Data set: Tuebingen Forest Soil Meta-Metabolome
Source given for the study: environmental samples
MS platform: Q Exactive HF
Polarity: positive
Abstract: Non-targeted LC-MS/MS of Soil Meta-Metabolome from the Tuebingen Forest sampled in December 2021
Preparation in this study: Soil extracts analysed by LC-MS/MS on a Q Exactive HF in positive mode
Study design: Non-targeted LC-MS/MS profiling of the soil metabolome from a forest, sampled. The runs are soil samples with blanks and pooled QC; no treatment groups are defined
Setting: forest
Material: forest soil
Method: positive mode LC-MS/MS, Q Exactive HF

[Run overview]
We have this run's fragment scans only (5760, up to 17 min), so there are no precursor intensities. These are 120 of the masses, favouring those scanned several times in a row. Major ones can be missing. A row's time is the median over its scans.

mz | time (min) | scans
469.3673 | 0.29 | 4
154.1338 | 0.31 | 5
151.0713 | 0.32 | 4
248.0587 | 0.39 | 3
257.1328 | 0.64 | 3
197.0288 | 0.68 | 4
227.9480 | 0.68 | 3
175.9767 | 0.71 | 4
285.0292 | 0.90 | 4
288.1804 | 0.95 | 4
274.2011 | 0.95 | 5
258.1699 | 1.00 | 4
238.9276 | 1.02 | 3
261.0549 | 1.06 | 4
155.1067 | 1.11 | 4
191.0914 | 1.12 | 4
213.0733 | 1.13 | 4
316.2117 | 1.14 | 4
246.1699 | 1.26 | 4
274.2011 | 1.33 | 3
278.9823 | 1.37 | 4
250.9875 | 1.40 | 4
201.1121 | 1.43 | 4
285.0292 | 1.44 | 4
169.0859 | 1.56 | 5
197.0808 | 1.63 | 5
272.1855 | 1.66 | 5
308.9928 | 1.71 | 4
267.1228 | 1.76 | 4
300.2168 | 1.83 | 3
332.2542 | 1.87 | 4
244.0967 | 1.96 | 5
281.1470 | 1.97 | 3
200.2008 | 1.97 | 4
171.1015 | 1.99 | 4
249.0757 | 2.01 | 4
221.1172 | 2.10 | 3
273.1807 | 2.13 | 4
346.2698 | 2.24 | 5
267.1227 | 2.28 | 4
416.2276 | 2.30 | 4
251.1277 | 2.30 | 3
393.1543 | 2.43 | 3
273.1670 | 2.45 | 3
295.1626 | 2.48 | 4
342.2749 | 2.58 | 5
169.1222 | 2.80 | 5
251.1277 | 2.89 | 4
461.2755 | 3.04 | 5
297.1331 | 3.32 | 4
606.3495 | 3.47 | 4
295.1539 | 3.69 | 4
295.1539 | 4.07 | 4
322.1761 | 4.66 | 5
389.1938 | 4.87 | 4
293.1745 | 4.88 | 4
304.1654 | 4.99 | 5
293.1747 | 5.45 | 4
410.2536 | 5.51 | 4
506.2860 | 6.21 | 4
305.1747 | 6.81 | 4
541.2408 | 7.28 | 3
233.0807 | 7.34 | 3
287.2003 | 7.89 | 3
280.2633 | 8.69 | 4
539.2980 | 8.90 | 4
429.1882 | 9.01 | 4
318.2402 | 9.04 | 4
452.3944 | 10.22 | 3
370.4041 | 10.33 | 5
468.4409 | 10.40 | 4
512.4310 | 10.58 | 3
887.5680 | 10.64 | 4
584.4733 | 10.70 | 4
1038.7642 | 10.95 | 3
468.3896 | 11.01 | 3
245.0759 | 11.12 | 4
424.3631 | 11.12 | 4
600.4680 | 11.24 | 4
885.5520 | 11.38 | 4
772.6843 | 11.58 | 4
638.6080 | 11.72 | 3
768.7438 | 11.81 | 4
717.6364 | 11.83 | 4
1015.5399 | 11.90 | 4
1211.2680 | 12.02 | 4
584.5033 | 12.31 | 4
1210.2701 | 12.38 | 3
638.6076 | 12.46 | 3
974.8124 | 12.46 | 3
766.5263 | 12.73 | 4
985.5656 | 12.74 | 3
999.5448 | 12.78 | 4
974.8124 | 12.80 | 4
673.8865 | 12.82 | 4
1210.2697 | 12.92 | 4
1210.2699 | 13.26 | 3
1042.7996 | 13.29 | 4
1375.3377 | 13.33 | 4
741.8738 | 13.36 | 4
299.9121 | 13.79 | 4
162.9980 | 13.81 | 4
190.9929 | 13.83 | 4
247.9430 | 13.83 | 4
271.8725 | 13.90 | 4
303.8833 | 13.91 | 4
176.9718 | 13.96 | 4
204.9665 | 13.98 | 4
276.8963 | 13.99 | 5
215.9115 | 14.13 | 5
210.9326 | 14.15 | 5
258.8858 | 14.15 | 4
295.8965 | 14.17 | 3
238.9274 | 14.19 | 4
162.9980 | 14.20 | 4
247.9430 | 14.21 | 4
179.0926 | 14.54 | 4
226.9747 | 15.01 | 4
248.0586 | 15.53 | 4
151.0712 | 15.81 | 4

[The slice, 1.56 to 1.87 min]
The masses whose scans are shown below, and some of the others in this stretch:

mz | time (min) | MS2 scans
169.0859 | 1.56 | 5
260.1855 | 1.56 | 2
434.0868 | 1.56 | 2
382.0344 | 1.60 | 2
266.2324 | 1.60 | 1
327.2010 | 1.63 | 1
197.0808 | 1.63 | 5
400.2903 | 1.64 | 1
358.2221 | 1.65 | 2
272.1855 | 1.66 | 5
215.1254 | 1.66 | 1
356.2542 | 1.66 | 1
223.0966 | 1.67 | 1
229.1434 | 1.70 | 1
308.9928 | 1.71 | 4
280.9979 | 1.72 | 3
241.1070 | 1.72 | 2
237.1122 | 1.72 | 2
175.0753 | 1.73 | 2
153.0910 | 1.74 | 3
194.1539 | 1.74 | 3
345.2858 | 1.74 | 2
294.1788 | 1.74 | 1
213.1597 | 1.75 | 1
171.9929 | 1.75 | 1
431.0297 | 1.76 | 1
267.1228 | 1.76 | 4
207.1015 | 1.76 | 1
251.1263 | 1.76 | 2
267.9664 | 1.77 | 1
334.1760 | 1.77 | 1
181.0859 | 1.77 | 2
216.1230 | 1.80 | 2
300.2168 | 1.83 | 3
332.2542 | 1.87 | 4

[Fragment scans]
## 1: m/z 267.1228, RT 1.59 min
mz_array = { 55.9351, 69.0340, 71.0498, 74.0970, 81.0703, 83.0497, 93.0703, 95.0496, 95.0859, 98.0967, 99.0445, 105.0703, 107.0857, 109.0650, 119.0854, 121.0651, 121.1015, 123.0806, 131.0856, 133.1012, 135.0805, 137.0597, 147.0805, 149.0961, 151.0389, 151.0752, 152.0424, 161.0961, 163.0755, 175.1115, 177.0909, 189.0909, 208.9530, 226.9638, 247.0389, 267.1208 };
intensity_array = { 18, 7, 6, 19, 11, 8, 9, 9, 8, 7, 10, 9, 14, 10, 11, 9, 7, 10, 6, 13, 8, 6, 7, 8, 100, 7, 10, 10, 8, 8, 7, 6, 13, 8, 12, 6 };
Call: Ion C14H19O5+, likely [M+H]+ of C14H18O5; structure open. Confidence 0.84.
Peaks: 69.0340: C4H5O+; 71.0498: C4H7O+; 81.0703: C6H9+; 83.0497: C5H7O+; 93.0703: C7H9+; 95.0496: C6H7O+; 95.0859: C7H11+; 99.0445: C5H7O2+; 105.0703: C8H9+; 107.0857: C8H11+; 109.0650: C7H9O+; 119.0854: C9H11+; 121.0651: C8H9O+; 137.0597: C8H9O2+; 151.0389: C8H7O3+; 151.0752: C9H11O2+; 161.0961: C11H13O+; 163.0755: C10H11O2+; 175.1115: C12H15O+; 177.0909: C11H13O2+; 189.0909: C12H13O2+; 267.1208: C14H19O5+ precursor

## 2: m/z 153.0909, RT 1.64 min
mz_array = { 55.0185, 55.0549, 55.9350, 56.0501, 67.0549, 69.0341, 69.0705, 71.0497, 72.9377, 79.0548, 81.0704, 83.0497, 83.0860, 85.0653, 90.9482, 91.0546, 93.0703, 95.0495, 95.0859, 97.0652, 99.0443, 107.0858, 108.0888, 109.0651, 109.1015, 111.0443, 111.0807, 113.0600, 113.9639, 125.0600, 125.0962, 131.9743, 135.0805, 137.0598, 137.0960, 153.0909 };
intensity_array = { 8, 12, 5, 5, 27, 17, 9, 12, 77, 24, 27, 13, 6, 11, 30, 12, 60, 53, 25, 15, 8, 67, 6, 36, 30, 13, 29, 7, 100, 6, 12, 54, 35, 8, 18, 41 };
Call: Ion formula C9H13O2+; adduct and structure open. Confidence 0.99.
Peaks: 55.0185: C3H3O+; 55.0549: C4H7+; 67.0549: C5H7+; 69.0341: C4H5O+; 69.0705: C5H9+; 71.0497: C4H7O+; 79.0548: C6H7+; 81.0704: C6H9+; 83.0497: C5H7O+; 83.0860: C6H11+; 85.0653: C5H9O+; 91.0546: C7H7+; 93.0703: C7H9+; 95.0495: C6H7O+; 95.0859: C7H11+; 97.0652: C6H9O+; 99.0443: C5H7O2+; 107.0858: C8H11+; 109.0651: C7H9O+; 109.1015: C8H13+; 111.0443: C6H7O2+; 111.0807: C7H11O+; 113.0600: C6H9O2+; 125.0600: C7H9O2+; 125.0962: C8H13O+; 137.0598: C8H9O2+; 153.0909: C9H13O2+ precursor

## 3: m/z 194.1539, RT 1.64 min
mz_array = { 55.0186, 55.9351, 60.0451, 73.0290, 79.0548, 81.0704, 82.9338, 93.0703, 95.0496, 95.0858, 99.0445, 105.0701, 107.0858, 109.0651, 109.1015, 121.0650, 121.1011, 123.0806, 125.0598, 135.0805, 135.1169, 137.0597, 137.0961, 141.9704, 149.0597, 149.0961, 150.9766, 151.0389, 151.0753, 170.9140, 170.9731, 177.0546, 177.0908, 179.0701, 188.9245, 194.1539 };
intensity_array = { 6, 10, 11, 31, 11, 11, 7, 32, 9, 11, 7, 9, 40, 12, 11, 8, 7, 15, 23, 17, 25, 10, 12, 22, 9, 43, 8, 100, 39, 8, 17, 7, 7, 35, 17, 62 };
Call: Ion formula probably C12H20NO+.

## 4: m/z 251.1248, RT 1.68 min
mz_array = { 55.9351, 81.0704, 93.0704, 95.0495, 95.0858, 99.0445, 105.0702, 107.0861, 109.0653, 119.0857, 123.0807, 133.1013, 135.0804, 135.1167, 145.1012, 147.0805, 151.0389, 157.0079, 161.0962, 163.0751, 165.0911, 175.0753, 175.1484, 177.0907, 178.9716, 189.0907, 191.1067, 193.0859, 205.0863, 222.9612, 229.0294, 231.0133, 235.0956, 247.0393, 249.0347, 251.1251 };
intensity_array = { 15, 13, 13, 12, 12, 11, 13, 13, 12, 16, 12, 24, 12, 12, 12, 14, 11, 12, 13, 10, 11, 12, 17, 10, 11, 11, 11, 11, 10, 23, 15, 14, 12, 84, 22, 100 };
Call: Ion formula probably C12H20NaO4+. This ion alone may not settle the call. Confidence 0.67.
Peaks: 81.0704: C6H9+; 93.0704: C7H9+; 95.0495: C6H7O+; 95.0858: C7H11+; 99.0445: C5H7O2+; 105.0702: C8H9+; 107.0861: C8H11+; 109.0653: C7H9O+; 119.0857: C9H11+; 135.1167: C10H15+; 161.0962: C11H13O+; 163.0751: C10H11O2+; 165.0911: C10H13O2+; 177.0907: C11H13O2+; 191.1067: C12H15O2+; 235.0956: C11H16NaO4+; 251.1251: C12H20NaO4+ precursor

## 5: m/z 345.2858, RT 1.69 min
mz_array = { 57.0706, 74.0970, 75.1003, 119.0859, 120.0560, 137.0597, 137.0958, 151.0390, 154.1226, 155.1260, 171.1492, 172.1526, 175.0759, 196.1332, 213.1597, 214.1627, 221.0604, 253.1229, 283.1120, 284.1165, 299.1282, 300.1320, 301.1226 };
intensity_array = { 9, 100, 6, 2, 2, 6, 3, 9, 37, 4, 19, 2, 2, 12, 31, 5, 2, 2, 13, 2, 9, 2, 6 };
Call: Low-mass fragments fit 171.1492 C9H19N2O+, 154.1226 C9H16NO+, 74.0970 C4H12N+. Candidate ion formulas, none certain: C17H37N4O3+, score 0.34. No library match.

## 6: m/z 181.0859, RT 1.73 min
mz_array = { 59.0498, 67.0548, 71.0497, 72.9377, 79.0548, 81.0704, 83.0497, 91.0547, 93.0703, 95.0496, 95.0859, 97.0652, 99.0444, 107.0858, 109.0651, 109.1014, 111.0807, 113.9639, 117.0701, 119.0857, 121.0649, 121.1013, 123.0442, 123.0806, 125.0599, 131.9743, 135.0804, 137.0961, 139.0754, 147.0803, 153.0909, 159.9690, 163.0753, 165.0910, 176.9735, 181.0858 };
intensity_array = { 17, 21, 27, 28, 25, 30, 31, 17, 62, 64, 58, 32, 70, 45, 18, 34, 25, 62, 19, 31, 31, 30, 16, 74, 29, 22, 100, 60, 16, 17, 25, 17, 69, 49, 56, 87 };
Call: Ion formula C10H13O3+; adduct and structure open. Possibly formed in the source. Confidence 1.00.
Peaks: 59.0498: C3H7O+; 67.0548: C5H7+; 71.0497: C4H7O+; 79.0548: C6H7+; 81.0704: C6H9+; 83.0497: C5H7O+; 91.0547: C7H7+; 93.0703: C7H9+; 95.0496: C6H7O+; 95.0859: C7H11+; 97.0652: C6H9O+; 99.0444: C5H7O2+; 107.0858: C8H11+; 109.0651: C7H9O+; 109.1014: C8H13+; 111.0807: C7H11O+; 117.0701: C9H9+; 119.0857: C9H11+; 121.0649: C8H9O+; 123.0442: C7H7O2+; 125.0599: C7H9O2+; 137.0961: C9H13O+; 139.0754: C8H11O2+; 153.0909: C9H13O2+; 163.0753: C10H11O2+; 181.0858: C10H13O3+ precursor

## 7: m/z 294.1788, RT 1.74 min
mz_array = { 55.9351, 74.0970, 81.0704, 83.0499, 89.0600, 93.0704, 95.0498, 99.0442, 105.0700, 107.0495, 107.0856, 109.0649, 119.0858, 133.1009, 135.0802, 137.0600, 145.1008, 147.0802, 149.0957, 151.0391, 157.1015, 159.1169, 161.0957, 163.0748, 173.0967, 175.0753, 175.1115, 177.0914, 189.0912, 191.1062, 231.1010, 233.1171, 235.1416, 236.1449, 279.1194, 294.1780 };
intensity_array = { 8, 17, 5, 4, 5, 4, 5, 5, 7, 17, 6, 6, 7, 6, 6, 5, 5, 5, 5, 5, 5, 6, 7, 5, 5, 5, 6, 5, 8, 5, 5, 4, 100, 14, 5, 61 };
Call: Low-mass fragments fit 109.0649 C7H9O+, 107.0856 C8H11+, 95.0498 C6H7O+, 74.0970 C4H12N+. No confident formula. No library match.

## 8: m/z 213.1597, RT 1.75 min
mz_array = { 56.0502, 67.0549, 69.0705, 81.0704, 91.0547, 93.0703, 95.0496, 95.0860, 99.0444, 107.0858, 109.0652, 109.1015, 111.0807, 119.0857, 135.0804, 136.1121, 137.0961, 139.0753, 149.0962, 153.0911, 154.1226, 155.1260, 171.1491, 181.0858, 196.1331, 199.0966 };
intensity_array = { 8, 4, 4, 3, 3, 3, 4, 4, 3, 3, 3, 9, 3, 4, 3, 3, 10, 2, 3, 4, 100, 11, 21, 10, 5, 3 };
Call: Ion formula probably C11H21N2O2+. Confidence 0.84.
Peaks: 56.0502: C3H6N+; 109.1015: C8H13+; 119.0857: C9H11+; 137.0961: C9H13O+; 154.1226: C9H16NO+; 171.1491: C9H19N2O+; 196.1331: C11H18NO2+

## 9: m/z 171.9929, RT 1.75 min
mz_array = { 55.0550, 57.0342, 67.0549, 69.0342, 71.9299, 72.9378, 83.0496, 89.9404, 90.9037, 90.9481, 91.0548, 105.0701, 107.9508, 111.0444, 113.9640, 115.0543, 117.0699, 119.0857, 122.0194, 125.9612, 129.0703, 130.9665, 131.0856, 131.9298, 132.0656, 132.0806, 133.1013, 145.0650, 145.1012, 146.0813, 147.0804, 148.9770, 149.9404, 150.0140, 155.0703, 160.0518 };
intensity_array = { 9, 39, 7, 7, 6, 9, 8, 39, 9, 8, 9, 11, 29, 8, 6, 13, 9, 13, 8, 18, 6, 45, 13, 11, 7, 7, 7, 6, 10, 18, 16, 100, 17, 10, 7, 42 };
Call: Reads as iron adduct ion (FeC4H8N2O2+). A better scan would help confirm this. Confidence 0.92.

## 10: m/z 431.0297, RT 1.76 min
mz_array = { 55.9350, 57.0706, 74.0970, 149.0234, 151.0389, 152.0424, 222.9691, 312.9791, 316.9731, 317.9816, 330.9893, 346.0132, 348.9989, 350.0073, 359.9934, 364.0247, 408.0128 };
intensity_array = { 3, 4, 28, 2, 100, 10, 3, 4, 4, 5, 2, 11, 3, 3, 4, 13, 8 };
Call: Low-mass fragments fit 151.0389 C8H7O3+, 74.0970 C4H12N+. No confident formula. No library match.

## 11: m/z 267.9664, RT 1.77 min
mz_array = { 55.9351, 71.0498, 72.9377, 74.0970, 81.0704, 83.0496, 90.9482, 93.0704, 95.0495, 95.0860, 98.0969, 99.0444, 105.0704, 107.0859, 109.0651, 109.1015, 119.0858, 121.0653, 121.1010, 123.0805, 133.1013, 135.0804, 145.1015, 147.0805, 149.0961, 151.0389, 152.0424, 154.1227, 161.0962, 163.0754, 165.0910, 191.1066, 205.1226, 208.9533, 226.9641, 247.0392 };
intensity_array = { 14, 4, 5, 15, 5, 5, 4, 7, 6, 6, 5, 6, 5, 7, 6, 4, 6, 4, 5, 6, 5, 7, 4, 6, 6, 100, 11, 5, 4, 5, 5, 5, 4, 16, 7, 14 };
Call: No confident formula. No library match.

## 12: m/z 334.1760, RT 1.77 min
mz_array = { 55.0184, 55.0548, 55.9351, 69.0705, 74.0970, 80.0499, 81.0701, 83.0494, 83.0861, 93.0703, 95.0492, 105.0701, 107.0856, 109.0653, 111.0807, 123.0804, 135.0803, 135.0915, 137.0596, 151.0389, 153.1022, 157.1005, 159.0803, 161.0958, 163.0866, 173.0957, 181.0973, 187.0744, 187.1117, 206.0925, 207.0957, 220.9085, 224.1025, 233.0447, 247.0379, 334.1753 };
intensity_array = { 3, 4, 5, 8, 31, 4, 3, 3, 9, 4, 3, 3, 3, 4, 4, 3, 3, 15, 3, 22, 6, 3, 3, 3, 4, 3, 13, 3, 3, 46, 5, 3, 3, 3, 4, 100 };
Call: Ion formula probably C17H24N3O4+. This spectrum alone may not be enough to confirm it. Confidence 0.71.
Ranked candidates for C17H23N3O4 [M+H]+: Ala-Pro-Phe, CC(N)C(=O)N1CCCC1C(=O)NC(Cc1ccccc1)C(=O)O 34%; something else 66%
Peaks: 55.0184: C3H3O+; 55.0548: C4H7+; 69.0705: C5H9+; 74.0970: C4H12N+; 80.0499: C5H6N+; 81.0701: C6H9+; 83.0494: C5H7O+; 83.0861: C6H11+; 93.0703: C7H9+; 95.0492: C6H7O+; 105.0701: C8H9+; 107.0856: C8H11+; 109.0653: C7H9O+; 111.0807: C7H11O+; 137.0596: C8H9O2+; 151.0389: C8H7O3+; 153.1022: C8H13N2O+; 159.0803: C11H11O+; 161.0958: C11H13O+; 163.0866: C9H11N2O+; 173.0957: C12H13O+; 181.0973: C9H13N2O2+; 187.1117: C13H15O+; 206.0925: C10H12N3O2+; 334.1753: C17H24N3O4+ precursor

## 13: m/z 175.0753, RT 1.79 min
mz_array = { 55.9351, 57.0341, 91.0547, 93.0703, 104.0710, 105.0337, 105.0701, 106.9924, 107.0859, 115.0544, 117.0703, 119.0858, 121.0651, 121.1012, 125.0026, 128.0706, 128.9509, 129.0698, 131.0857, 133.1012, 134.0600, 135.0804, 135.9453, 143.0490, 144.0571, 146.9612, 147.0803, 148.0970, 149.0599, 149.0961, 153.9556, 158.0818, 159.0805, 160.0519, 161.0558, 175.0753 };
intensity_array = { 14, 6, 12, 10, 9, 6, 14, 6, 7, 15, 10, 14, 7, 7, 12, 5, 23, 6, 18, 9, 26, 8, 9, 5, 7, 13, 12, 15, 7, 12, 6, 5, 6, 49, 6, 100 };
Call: Ion formula C11H11O2+; adduct and structure open. Confidence 0.99.
Peaks: 57.0341: C3H5O+; 91.0547: C7H7+; 93.0703: C7H9+; 105.0337: C7H5O+; 105.0701: C8H9+; 115.0544: C9H7+; 117.0703: C9H9+; 119.0858: C9H11+; 121.0651: C8H9O+; 129.0698: C10H9+; 143.0490: C10H7O+; 144.0571: C10H8O+•; 149.0599: C9H9O2+; 160.0519: C10H8O2+•; 175.0753: C11H11O2+ precursor

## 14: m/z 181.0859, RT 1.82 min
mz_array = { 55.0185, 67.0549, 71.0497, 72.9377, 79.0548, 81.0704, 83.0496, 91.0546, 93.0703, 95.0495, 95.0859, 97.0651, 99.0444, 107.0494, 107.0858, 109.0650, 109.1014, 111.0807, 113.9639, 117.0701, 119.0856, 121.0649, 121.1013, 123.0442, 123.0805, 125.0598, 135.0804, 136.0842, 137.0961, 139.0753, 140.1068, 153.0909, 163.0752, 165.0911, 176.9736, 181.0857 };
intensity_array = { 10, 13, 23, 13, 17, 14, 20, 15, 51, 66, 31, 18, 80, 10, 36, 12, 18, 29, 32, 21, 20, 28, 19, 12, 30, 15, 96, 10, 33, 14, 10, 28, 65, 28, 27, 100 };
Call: Ion formula C10H13O3+; adduct and structure open. Confidence 1.00.
Peaks: 55.0185: C3H3O+; 67.0549: C5H7+; 71.0497: C4H7O+; 79.0548: C6H7+; 81.0704: C6H9+; 83.0496: C5H7O+; 91.0546: C7H7+; 93.0703: C7H9+; 95.0495: C6H7O+; 95.0859: C7H11+; 97.0651: C6H9O+; 99.0444: C5H7O2+; 107.0494: C7H7O+; 107.0858: C8H11+; 109.0650: C7H9O+; 109.1014: C8H13+; 111.0807: C7H11O+; 117.0701: C9H9+; 119.0856: C9H11+; 121.0649: C8H9O+; 123.0442: C7H7O2+; 125.0598: C7H9O2+; 137.0961: C9H13O+; 139.0753: C8H11O2+; 153.0909: C9H13O2+; 163.0752: C10H11O2+; 181.0857: C10H13O3+ precursor

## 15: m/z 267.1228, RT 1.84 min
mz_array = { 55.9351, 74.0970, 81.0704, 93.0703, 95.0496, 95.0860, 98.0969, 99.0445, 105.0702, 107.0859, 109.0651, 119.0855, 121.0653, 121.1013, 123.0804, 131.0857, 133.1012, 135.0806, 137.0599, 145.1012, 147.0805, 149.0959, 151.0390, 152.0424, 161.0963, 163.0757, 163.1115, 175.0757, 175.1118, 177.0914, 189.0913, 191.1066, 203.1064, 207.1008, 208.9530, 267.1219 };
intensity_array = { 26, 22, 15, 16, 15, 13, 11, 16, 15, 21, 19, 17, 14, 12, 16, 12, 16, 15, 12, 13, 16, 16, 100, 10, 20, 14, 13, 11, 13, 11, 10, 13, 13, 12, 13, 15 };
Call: Ion formula C14H19O5+; adduct and structure open. Confidence 0.99.
Peaks: 81.0704: C6H9+; 93.0703: C7H9+; 95.0496: C6H7O+; 95.0860: C7H11+; 99.0445: C5H7O2+; 105.0702: C8H9+; 107.0859: C8H11+; 109.0651: C7H9O+; 119.0855: C9H11+; 121.0653: C8H9O+; 137.0599: C8H9O2+; 151.0390: C8H7O3+; 161.0963: C11H13O+; 163.0757: C10H11O2+; 163.1115: C11H15O+; 175.0757: C11H11O2+; 175.1118: C12H15O+; 177.0914: C11H13O2+; 189.0913: C12H13O2+; 191.1066: C12H15O2+; 203.1064: C13H15O2+; 267.1219: C14H19O5+ precursor

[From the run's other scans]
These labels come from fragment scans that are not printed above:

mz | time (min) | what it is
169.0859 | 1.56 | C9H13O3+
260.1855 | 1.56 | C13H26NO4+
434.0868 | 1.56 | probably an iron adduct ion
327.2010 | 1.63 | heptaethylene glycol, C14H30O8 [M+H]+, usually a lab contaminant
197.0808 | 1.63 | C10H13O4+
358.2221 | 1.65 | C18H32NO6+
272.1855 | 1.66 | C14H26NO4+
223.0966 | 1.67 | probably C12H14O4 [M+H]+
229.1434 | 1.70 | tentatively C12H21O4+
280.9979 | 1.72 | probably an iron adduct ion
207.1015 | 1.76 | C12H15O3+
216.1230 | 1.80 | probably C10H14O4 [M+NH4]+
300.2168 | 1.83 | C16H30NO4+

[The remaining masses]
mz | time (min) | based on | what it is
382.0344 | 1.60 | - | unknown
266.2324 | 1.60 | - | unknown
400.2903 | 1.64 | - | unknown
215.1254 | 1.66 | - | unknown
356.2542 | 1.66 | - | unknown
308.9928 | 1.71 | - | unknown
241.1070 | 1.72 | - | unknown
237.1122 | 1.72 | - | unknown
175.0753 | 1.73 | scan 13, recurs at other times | C11H11O2+ (perhaps background, or a peak's tail)
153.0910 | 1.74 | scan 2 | C9H13O2+
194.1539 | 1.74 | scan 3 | tentatively C12H20NO+
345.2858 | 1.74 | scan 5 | unknown
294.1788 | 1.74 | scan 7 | unknown
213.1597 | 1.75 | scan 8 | tentatively C11H21N2O2+
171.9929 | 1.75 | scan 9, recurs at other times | probably an iron adduct ion (perhaps background, or a peak's tail)
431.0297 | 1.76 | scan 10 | unknown
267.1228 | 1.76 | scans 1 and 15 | probably C14H18O5 [M+H]+
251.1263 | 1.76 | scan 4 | tentatively C12H20NaO4+
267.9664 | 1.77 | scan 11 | unknown
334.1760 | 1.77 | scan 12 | tentatively C17H24N3O4+
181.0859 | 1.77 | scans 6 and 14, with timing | probably [M+H-H2O]+ of the molecule that gives 216.1230 (C10H14O4)
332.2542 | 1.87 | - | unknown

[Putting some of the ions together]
- At 1.80 min, 2 masses probably come from one molecule, C10H14O4: 216.1230 [M+NH4]+ and 181.0859 [M+H-H2O]+.